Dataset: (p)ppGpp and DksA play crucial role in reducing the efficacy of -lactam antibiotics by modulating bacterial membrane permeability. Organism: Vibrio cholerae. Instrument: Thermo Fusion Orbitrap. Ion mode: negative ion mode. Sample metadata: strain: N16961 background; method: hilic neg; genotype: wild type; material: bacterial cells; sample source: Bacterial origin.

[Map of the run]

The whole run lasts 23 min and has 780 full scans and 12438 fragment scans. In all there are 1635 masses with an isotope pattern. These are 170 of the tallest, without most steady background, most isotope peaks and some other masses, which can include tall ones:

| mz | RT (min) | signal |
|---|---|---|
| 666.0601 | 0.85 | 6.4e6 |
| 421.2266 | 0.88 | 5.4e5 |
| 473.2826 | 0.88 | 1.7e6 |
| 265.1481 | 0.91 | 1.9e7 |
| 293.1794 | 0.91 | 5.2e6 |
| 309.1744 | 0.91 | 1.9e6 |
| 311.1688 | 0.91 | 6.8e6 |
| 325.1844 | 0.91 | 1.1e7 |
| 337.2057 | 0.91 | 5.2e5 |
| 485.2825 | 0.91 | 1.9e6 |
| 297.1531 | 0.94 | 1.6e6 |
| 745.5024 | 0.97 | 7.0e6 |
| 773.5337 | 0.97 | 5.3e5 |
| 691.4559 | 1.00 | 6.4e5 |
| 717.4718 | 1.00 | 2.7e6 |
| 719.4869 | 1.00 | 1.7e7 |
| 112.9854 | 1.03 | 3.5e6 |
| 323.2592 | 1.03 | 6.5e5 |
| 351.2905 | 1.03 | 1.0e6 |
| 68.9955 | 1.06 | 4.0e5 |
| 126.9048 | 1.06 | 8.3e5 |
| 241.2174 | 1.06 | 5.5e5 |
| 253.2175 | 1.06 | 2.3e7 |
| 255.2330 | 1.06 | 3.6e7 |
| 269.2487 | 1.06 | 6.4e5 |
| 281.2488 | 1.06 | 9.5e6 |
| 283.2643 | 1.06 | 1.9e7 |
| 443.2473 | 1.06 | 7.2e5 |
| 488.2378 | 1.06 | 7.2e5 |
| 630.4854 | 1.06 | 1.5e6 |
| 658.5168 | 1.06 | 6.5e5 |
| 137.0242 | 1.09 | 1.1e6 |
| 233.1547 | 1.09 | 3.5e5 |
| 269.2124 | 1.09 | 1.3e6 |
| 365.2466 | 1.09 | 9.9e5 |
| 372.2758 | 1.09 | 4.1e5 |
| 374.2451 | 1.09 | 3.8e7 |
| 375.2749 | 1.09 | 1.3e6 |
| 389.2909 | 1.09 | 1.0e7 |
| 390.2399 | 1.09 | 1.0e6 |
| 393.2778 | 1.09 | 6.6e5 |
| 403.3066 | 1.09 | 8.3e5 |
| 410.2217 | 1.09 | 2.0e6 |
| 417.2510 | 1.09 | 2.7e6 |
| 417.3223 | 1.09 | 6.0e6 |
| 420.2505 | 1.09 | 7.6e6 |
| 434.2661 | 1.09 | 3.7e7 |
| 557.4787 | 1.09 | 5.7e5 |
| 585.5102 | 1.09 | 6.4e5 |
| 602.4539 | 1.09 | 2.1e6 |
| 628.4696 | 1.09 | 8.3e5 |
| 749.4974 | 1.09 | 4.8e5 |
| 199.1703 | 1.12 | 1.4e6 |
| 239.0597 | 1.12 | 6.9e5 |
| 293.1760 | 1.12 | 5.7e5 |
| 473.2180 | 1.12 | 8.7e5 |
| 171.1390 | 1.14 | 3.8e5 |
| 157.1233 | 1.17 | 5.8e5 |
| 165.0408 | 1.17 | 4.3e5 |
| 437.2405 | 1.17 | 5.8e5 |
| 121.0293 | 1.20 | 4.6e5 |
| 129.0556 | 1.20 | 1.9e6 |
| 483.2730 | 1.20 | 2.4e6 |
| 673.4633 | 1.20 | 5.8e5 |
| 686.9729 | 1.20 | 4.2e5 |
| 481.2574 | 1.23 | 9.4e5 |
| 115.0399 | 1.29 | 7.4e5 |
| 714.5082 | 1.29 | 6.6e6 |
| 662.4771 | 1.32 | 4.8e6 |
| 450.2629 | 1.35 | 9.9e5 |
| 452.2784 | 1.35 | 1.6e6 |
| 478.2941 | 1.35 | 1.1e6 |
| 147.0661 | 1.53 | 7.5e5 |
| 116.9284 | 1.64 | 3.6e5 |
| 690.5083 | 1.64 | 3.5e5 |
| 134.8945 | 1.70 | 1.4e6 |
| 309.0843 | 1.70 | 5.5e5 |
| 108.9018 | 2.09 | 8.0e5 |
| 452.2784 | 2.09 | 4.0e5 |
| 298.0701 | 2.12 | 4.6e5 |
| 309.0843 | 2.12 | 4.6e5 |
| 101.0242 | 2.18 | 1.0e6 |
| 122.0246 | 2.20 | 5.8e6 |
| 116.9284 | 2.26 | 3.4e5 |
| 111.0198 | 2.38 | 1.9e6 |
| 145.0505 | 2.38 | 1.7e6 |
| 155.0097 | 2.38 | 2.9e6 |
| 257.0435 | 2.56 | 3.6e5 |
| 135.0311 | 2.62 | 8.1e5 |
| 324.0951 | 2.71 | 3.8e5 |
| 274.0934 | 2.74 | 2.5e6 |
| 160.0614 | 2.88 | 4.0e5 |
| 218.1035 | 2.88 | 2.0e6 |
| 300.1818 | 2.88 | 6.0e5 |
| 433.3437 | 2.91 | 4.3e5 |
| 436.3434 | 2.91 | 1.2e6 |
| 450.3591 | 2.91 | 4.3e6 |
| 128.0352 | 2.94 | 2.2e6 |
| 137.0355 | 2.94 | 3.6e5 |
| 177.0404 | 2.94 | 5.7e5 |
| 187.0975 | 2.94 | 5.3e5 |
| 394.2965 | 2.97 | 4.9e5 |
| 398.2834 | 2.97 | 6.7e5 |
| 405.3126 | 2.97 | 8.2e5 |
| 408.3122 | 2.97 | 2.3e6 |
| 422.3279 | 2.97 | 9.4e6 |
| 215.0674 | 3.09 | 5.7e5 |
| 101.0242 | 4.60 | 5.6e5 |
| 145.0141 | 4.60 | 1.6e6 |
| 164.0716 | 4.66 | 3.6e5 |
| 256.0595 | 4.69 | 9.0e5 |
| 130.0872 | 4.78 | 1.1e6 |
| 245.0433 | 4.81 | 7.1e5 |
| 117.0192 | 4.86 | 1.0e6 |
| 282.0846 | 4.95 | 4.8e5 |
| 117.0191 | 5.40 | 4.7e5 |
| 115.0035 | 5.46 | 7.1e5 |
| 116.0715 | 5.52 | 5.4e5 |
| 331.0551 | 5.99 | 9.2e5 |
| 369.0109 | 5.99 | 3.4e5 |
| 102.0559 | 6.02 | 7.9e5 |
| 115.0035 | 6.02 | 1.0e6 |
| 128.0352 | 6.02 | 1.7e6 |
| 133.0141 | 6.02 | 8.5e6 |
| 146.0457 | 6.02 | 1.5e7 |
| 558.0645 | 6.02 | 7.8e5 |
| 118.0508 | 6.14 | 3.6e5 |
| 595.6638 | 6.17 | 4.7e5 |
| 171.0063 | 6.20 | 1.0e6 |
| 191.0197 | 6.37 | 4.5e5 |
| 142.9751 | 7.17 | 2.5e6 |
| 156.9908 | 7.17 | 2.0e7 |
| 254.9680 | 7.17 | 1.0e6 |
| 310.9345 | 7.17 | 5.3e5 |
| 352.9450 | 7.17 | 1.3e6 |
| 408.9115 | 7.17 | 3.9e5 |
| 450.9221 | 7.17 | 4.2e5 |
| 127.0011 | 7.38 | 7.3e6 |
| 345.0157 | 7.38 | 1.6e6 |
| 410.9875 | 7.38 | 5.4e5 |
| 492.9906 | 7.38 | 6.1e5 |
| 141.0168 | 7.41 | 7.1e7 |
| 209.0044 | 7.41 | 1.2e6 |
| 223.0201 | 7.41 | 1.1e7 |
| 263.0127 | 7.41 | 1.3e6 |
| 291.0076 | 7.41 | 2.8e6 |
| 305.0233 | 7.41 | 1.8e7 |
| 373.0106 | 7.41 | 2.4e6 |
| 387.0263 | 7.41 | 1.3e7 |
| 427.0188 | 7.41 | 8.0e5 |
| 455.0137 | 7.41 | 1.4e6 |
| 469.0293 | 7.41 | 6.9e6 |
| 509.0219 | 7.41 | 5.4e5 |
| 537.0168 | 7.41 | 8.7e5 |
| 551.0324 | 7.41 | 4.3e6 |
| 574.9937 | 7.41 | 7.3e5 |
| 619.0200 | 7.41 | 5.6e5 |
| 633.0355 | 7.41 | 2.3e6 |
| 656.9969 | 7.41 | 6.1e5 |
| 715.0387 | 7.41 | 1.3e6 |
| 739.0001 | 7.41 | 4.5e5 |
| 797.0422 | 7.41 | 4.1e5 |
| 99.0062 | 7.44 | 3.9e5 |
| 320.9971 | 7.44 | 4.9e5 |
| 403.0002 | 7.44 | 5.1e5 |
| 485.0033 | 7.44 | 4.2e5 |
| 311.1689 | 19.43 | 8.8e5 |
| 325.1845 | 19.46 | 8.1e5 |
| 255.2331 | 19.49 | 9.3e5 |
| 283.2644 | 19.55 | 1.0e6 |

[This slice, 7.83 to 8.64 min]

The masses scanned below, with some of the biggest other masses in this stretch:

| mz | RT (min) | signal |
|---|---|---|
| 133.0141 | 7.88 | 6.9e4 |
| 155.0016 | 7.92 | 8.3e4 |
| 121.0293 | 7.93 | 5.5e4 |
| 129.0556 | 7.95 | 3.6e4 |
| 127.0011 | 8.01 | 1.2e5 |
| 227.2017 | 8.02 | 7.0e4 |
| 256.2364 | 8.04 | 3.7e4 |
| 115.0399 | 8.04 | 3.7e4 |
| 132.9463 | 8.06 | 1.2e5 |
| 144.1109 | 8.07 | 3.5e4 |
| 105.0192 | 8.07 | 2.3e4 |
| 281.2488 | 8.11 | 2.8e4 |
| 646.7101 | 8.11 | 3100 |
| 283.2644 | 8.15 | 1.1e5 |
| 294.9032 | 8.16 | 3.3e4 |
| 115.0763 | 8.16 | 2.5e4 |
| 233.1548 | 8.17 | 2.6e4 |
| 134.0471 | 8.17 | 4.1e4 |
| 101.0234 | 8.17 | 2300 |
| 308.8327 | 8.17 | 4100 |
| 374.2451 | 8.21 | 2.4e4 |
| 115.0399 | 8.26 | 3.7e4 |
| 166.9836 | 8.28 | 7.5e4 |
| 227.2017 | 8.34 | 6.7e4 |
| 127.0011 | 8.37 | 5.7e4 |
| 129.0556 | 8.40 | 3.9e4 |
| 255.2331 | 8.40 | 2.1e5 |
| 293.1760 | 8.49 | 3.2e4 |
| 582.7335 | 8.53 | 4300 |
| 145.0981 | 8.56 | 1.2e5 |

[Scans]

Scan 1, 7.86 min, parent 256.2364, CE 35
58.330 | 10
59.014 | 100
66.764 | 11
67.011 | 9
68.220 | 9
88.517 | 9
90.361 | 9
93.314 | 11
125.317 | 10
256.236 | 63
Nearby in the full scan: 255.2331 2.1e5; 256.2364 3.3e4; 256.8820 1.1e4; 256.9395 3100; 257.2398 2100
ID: C16H31O2-; most likely C16H32O2 as [M-H]-. No structure assigned. What was isolated is the M+1 isotope of that ion. (p = 0.74)

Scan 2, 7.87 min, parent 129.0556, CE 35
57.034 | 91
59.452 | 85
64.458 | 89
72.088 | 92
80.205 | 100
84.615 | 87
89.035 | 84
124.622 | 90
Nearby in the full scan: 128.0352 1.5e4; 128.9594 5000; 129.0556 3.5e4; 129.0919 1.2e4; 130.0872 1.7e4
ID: Ion formula C6H9O3-; adduct and structure open. A better scan would help confirm this. Much of the strong signal is not assigned to this ion.

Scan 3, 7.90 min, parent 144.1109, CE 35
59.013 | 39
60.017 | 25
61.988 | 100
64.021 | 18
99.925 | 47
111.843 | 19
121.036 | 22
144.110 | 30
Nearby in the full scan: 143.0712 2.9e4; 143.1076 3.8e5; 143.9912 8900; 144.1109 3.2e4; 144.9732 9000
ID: Tentative composition C8H15O2-. What was isolated is the M+1 isotope of that ion.

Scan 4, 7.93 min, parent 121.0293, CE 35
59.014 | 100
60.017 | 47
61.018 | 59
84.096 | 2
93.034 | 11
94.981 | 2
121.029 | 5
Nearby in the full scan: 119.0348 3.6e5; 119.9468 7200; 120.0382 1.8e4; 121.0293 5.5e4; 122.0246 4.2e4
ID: C7H5O2-; most likely C7H6O2 as [M-H]-. No structure assigned.

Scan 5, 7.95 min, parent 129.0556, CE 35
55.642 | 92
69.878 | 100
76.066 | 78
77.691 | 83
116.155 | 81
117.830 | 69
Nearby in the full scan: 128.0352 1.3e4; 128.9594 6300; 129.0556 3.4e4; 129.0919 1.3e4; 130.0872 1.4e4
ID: Tentative composition C6H9O3-. A better scan would help confirm this. Much of the strong signal is not assigned to this ion.

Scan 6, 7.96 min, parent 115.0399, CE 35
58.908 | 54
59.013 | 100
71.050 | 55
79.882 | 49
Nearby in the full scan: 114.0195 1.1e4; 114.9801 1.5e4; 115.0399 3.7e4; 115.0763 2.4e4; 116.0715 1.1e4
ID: Tentative composition C5H7O3-. (p = 0.68) The spectrum may be mixed.
Peak assignments: 71.050: C4H7O- (CO2 lost) | 59.013: C2H3O2- (C3H4O lost)

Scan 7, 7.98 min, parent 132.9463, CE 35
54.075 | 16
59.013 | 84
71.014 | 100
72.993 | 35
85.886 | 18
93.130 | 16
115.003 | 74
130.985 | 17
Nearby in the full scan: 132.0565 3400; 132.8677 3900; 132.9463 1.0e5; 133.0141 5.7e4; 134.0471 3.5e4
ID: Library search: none. Formula: undetermined.

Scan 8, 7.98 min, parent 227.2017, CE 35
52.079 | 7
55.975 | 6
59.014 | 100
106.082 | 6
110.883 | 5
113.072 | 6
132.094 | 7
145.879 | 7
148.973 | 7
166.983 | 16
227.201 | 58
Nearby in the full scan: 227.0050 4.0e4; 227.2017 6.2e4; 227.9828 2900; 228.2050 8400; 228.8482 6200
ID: C14H27O2-; most likely C14H28O2 as [M-H]-. No structure assigned. A better scan would help confirm this. (p = 0.89).
Candidates for C14H28O2 [M-H]-, with the chance of each: Dodecyl acetate, CCCCCCCCCCCCOC(C)=O: 17% | none of these: 83%
Peak assignments: 227.201: C14H27O2- precursor | 59.014: C2H3O2-

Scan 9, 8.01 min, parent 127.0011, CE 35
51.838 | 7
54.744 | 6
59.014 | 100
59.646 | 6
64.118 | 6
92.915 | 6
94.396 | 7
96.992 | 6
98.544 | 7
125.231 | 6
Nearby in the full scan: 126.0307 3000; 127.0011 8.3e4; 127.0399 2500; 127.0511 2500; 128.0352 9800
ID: Tentative composition C3H4NaO4-. This ion alone may not settle the call. (p = 0.65).
Peak assignments: 59.014: C2H3O2- (CHNaO2 lost)

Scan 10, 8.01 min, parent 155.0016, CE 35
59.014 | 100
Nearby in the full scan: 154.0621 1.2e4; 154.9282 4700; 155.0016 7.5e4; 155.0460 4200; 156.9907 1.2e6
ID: Tentative composition C3H7O5S-. The call may need more than this one scan. (p = 0.78).
Candidates for C3H8O5S [M-H]-, with the chance of each: LLQ, O=S(=O)(O)CC(O)CO: 45% | 2,2-dihydroxypropane-1-sulfonic acid, CC(O)(O)CS(=O)(=O)O: 3% | none of these: 52%
Peak assignments: 59.014: C2H3O2- (CH4O3S lost)

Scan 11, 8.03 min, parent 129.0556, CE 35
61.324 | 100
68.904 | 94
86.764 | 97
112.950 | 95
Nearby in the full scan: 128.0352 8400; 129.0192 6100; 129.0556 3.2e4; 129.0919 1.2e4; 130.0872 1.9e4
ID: Ion formula C6H9O3-; adduct and structure open. A better scan would help confirm this. Much of the strong signal is not assigned to this ion.

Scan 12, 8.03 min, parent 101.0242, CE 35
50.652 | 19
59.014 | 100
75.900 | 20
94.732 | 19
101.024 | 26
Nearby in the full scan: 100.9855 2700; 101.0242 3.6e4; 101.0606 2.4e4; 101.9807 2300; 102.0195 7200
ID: Ion formula C4H5O3-; adduct and structure open. A better scan would help confirm this. (p = 0.98).
Peak assignments: 101.024: C4H5O3- precursor | 59.014: C2H3O2- (C2H2O lost)

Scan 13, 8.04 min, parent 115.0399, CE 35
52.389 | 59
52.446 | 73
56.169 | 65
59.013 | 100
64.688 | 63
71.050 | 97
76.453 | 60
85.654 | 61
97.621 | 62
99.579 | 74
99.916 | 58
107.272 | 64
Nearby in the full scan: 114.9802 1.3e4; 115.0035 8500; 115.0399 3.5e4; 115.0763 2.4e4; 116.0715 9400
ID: Tentative composition C5H7O3-. Much of the strong signal is not assigned to this ion. The spectrum may be mixed.

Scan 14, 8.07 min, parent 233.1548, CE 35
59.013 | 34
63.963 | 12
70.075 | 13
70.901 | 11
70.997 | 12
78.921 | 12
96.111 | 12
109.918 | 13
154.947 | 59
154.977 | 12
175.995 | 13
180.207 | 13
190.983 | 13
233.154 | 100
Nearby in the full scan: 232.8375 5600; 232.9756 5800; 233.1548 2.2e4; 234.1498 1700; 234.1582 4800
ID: Tentative composition C15H21O2-. A better scan would help confirm this. Much of the strong signal is not assigned to this ion.

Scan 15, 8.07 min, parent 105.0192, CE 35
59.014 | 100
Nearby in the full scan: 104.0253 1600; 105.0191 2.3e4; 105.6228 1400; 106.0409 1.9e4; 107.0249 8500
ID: Tentative composition C3H5O4-. A better scan would help confirm this. (p = 0.88).
Peak assignments: 59.014: C2H3O2- (CH2O2 lost)

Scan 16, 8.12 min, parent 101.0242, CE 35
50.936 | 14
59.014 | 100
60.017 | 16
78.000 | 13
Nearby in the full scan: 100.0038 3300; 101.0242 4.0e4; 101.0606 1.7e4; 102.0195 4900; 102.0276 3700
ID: Tentative composition C4H5O3-. A better scan would help confirm this. (p = 0.88).
Peak assignments: 59.014: C2H3O2- (C2H2O lost)

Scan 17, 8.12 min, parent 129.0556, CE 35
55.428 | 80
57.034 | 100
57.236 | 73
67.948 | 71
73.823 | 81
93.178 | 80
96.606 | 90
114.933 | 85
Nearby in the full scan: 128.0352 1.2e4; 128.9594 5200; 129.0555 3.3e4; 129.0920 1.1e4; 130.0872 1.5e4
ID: Ion formula C6H9O3-; adduct and structure open. A better scan would help confirm this. Much of the strong signal is not assigned to this ion.

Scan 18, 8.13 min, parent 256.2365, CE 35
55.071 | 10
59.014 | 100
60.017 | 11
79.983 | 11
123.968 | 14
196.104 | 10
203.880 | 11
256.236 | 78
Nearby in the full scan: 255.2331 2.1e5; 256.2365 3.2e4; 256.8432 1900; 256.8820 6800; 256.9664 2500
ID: C16H31O2-; most likely C16H32O2 as [M-H]-. No structure assigned. (p = 0.88) Class: Fatty Acyls. What was isolated is the M+1 isotope of that ion.

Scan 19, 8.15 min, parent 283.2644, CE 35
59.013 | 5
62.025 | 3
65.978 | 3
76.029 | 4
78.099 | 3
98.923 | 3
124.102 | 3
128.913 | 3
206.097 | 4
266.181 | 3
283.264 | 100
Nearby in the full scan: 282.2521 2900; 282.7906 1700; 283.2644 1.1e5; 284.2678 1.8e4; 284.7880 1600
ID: Ion formula C18H35O2-; adduct and structure open.

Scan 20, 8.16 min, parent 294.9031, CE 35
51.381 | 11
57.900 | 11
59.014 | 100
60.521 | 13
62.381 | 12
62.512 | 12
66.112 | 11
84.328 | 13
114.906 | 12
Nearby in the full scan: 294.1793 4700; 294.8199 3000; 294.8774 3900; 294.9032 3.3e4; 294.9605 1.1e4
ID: Reads as salt cluster ion (C4H6O8ClK2-). A better scan would help confirm this. (p = 0.94)

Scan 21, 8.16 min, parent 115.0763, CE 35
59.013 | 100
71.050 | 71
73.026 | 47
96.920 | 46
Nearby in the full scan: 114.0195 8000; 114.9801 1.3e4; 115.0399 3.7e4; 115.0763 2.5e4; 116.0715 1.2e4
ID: Ion formula C6H11O2-; adduct and structure open. (p = 0.98).
Peak assignments: 71.050: C4H7O- (C2H4O lost) | 59.013: C2H3O2- (C4H8 lost)

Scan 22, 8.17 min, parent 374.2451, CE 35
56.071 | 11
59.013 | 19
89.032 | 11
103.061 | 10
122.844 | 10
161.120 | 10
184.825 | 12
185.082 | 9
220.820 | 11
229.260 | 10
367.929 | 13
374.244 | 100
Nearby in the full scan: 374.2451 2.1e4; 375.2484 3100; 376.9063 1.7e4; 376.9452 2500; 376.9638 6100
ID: Tentative composition C21H32N3O3-. This ion alone may not settle the call.

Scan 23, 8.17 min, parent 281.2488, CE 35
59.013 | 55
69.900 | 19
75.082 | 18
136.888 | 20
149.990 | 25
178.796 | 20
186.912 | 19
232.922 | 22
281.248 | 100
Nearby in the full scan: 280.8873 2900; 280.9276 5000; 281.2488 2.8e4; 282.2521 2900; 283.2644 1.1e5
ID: Ion formula C18H33O2-; adduct and structure open. A better scan would help confirm this.

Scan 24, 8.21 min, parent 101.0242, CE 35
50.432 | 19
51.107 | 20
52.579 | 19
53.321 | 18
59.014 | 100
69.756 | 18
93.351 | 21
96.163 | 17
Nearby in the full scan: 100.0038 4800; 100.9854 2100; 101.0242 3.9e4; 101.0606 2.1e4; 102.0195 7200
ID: Ion formula C4H5O3-; adduct and structure open. A better scan would help confirm this. Much of the strong signal is not assigned to this ion.

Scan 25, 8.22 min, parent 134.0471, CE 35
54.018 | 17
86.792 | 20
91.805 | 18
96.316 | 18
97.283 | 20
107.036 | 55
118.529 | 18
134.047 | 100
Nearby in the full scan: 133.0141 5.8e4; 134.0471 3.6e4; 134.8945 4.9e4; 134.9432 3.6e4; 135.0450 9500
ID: Ion formula C5H4N5-; adduct and structure open. A better scan would help confirm this.

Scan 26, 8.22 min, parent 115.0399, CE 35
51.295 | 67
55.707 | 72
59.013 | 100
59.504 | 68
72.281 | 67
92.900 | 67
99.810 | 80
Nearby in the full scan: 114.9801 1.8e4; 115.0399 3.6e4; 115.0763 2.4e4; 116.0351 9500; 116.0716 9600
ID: Ion formula C5H7O3-; adduct and structure open. A better scan would help confirm this. Much of the strong signal is not assigned to this ion. The spectrum may be mixed.

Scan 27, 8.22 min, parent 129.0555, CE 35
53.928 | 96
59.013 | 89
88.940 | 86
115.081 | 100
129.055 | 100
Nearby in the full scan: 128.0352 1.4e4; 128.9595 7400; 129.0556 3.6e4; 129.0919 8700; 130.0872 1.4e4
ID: Ion formula C6H9O3-; adduct and structure open. A better scan would help confirm this. Much of the strong signal is not assigned to this ion.

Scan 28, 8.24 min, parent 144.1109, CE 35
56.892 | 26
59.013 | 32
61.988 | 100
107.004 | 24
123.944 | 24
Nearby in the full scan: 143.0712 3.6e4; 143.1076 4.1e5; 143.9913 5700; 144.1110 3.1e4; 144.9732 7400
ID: Tentative composition C8H15O2-. What was isolated is the M+1 isotope of that ion.

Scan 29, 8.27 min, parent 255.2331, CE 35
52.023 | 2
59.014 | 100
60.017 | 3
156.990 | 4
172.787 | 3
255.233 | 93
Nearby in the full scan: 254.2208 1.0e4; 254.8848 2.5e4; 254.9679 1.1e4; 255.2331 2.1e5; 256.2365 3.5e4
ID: C16H31O2-; most likely C16H32O2 as [M-H]-. No structure assigned. (p = 0.94). Class: Fatty Acyls.
Peak assignments: 255.233: C16H31O2- precursor | 59.014: C2H3O2-

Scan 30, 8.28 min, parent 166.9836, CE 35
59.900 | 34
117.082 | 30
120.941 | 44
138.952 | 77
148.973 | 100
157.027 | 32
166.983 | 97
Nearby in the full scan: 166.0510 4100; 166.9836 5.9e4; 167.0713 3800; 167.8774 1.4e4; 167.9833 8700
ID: Reads as inorganic or metal-containing ion. A better scan would help confirm this. (p = 0.78)

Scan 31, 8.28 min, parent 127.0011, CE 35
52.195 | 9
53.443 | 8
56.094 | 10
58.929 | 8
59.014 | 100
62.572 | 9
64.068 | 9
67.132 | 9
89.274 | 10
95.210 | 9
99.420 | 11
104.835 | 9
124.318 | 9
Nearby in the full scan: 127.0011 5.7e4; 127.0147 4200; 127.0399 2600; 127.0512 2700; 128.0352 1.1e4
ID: Tentative composition C3H4NaO4-. This ion alone may not settle the call. (p = 0.73).
Peak assignments: 59.014: C2H3O2- (CHNaO2 lost)

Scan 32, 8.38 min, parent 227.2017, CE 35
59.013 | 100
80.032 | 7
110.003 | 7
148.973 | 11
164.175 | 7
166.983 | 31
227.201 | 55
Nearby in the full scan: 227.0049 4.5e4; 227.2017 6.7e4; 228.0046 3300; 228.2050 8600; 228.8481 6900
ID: C14H27O2-; most likely C14H28O2 as [M-H]-. No structure assigned. (p = 0.93). Class: Fatty Acyls.
Candidates for C14H28O2 [M-H]-, with the chance of each: Dodecyl acetate, CCCCCCCCCCCCOC(C)=O: 11% | Myristic acid, CCCCCCCCCCCCCC(=O)O: 10% | none of these: 79%
Peak assignments: 227.201: C14H27O2- precursor | 59.013: C2H3O2-

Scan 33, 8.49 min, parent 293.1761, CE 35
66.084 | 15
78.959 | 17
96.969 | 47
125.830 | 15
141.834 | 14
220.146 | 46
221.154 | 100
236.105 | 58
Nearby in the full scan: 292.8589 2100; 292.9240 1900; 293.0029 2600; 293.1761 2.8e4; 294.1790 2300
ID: Ion formula C17H25O4-; adduct and structure open. (p = 1.00).
Peak assignments: 236.105: C13H16O4-• | 221.154: C14H21O2- (C3H4O2 lost) | 220.146: C14H20O2-•

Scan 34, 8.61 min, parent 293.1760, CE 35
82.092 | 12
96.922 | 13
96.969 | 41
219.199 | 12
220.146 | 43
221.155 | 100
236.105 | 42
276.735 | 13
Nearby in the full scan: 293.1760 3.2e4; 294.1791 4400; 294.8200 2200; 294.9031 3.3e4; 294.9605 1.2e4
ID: Ion formula C17H25O4-; adduct and structure open. (p = 1.00).
Peak assignments: 236.105: C13H16O4-• | 221.155: C14H21O2- (C3H4O2 lost) | 220.146: C14H20O2-•

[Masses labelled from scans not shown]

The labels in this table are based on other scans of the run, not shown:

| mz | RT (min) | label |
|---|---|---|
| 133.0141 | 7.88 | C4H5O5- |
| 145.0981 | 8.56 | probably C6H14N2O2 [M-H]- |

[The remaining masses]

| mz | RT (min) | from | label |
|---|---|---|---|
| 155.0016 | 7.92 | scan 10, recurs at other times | tentatively C3H7O5S- (perhaps background, or a peak's tail) |
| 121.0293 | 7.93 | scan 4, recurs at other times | probably C7H6O2 [M-H]- (perhaps background, or a peak's tail) |
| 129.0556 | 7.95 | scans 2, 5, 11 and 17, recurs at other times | probably C6H9O3- (the spectrum may be mixed) (perhaps background, or a peak's tail) |
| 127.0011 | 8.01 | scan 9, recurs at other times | tentatively C3H4NaO4- (perhaps background, or a peak's tail) |
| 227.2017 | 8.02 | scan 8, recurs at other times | probably C14H28O2 [M-H]- (perhaps background, or a peak's tail) |
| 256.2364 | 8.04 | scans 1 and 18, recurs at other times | perhaps an isotope peak of C16H31O2- (perhaps background, or a peak's tail) |
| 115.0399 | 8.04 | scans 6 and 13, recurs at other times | tentatively C5H7O3- (the spectrum may be mixed) (perhaps background, or a peak's tail) |
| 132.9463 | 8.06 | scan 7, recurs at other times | unknown (perhaps background, or a peak's tail) |
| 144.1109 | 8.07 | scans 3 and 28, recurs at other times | perhaps an isotope peak of C8H15O2- (perhaps background, or a peak's tail) |
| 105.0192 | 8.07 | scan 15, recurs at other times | tentatively C3H5O4- (perhaps background, or a peak's tail) |
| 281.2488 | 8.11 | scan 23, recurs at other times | probably C18H33O2- (perhaps background, or a peak's tail) |
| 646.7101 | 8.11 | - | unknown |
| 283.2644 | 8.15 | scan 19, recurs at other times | probably C18H35O2- (perhaps background, or a peak's tail) |
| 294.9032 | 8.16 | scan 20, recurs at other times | probably a salt cluster ion (perhaps background, or a peak's tail) |
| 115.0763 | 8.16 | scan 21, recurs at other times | C6H11O2- (perhaps background, or a peak's tail) |
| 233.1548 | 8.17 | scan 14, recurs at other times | tentatively C15H21O2- (the spectrum may be mixed) (perhaps background, or a peak's tail) |
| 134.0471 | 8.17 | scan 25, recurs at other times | probably C5H4N5- (perhaps background, or a peak's tail) |
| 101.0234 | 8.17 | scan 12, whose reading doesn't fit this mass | unknown |
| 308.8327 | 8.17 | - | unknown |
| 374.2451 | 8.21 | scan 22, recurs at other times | tentatively C21H32N3O3- (perhaps background, or a peak's tail) |
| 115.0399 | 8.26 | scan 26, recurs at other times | probably C5H7O3- (the spectrum may be mixed) (perhaps background, or a peak's tail) |
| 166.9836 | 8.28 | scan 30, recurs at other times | probably an inorganic or metal-containing ion (perhaps background, or a peak's tail) |
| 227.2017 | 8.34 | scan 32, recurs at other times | probably C14H28O2 [M-H]- (perhaps background, or a peak's tail) |
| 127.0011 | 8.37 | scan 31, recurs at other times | tentatively C3H4NaO4- (perhaps background, or a peak's tail) |
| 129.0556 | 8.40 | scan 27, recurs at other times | probably C6H9O3- (the spectrum may be mixed) (perhaps background, or a peak's tail) |
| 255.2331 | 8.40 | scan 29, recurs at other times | probably C16H32O2 [M-H]- (perhaps background, or a peak's tail) |
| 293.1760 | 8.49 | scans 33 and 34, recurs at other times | C17H25O4- (perhaps background, or a peak's tail) |
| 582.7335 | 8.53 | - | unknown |